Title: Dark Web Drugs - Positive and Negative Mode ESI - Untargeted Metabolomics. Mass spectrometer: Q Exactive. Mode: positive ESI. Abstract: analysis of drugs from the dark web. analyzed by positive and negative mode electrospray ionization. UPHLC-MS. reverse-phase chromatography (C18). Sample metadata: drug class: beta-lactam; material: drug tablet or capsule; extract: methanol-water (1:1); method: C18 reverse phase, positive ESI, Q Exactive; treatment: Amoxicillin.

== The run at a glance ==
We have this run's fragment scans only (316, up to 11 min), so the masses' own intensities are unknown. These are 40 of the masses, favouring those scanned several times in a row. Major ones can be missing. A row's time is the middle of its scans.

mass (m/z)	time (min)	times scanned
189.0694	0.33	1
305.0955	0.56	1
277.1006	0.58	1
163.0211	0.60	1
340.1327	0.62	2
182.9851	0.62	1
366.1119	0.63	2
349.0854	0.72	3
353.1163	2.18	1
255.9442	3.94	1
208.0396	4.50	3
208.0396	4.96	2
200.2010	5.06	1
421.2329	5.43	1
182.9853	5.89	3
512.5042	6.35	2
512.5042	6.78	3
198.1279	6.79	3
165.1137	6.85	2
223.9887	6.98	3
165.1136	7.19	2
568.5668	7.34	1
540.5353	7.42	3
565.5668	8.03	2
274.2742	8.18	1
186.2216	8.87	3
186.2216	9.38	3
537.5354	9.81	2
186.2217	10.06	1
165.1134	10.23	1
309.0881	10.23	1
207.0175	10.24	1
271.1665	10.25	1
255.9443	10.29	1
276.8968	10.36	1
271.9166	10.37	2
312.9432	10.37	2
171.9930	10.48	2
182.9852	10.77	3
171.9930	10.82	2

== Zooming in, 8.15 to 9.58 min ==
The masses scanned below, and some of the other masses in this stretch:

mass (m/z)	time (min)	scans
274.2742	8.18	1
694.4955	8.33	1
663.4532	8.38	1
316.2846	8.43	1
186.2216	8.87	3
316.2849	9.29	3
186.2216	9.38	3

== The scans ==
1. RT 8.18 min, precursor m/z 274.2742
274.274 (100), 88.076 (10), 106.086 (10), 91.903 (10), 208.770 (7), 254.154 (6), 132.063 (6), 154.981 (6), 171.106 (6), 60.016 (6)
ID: The ion is C16H36NO2+.

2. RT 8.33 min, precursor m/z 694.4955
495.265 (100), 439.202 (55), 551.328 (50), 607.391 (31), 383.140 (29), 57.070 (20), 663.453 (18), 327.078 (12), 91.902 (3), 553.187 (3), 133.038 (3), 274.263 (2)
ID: Mass differences fit CH5N to 663.453. Tentative formulas, best first: C43H69NO4P+ 0.11.

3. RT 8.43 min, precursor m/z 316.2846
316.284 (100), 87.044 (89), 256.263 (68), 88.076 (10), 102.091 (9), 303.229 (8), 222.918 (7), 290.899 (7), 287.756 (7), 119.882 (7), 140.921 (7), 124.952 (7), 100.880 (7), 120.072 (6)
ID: The ion is C18H38NO3+. A better scan would help confirm this.
Annotated peaks:
- m/z 316.284 C18H38NO3+ (precursor)
- m/z 256.263 C16H34NO+
- m/z 102.091 C5H12NO+
- m/z 88.076 C4H10NO+
- m/z 87.044 C4H7O2+

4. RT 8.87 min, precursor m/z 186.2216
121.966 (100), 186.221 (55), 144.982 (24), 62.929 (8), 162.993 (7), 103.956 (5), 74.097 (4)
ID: Tentative composition C12H28N+. Some main peaks are unassigned, so the spectrum may be mixed.

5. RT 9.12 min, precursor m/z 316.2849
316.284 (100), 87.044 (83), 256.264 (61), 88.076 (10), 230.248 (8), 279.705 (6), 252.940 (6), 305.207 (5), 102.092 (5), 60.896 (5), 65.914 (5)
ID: Tentatively 2-[dodecyl(2-hydroxyethyl)amino]ethyl acetate, CCCCCCCCCCCCN(CCO)CCOC(C)=O or a related isomer (C18H37NO3, [M+H]+).
Ranked candidates for C18H37NO3 [M+H]+:
- 2-[dodecyl(2-hydroxyethyl)amino]ethyl acetate, CCCCCCCCCCCCN(CCO)CCOC(C)=O (0.35)
- other (0.65)
Annotated peaks:
- m/z 316.284 C18H38NO3+ (precursor)
- m/z 256.264 C16H34NO+
- m/z 230.248 C14H32NO+
- m/z 102.092 C5H12NO+
- m/z 88.076 C4H10NO+
- m/z 87.044 C4H7O2+

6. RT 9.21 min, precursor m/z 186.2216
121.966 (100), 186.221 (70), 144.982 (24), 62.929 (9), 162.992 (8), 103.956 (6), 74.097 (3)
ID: Tentative composition C12H28N+. Some main peaks are unassigned, so the spectrum may be mixed.

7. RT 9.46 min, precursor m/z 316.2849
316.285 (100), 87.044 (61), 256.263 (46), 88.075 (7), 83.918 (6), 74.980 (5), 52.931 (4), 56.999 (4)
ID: Tentatively 2-[dodecyl(2-hydroxyethyl)amino]ethyl acetate, CCCCCCCCCCCCN(CCO)CCOC(C)=O or a related isomer (C18H37NO3, [M+H]+).
Ranked candidates for C18H37NO3 [M+H]+:
- 2-[dodecyl(2-hydroxyethyl)amino]ethyl acetate, CCCCCCCCCCCCN(CCO)CCOC(C)=O (0.34)
- other (0.66)
Annotated peaks:
- m/z 316.285 C18H38NO3+ (precursor)
- m/z 256.263 C16H34NO+
- m/z 88.075 C4H10NO+
- m/z 87.044 C4H7O2+

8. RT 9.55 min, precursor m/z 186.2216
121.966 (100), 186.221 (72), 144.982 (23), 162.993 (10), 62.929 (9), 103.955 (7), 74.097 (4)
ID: Tentative composition C12H28N+. Some main peaks are unassigned, so the spectrum may be mixed.

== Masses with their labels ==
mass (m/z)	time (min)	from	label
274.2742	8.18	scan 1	probably C16H36NO2+
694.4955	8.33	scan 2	unknown
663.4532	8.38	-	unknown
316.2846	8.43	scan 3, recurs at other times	probably C18H38NO3+ (perhaps background, or a peak's tail)
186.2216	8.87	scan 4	tentatively C12H28N+ (the spectrum may be mixed)
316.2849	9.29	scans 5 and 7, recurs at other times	tentatively 2-[dodecyl(2-hydroxyethyl)amino]ethyl acetate or an isomer, C18H37NO3 [M+H]+, usually a lab contaminant (perhaps background, or a peak's tail)
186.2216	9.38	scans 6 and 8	tentatively C12H28N+ (the spectrum may be mixed)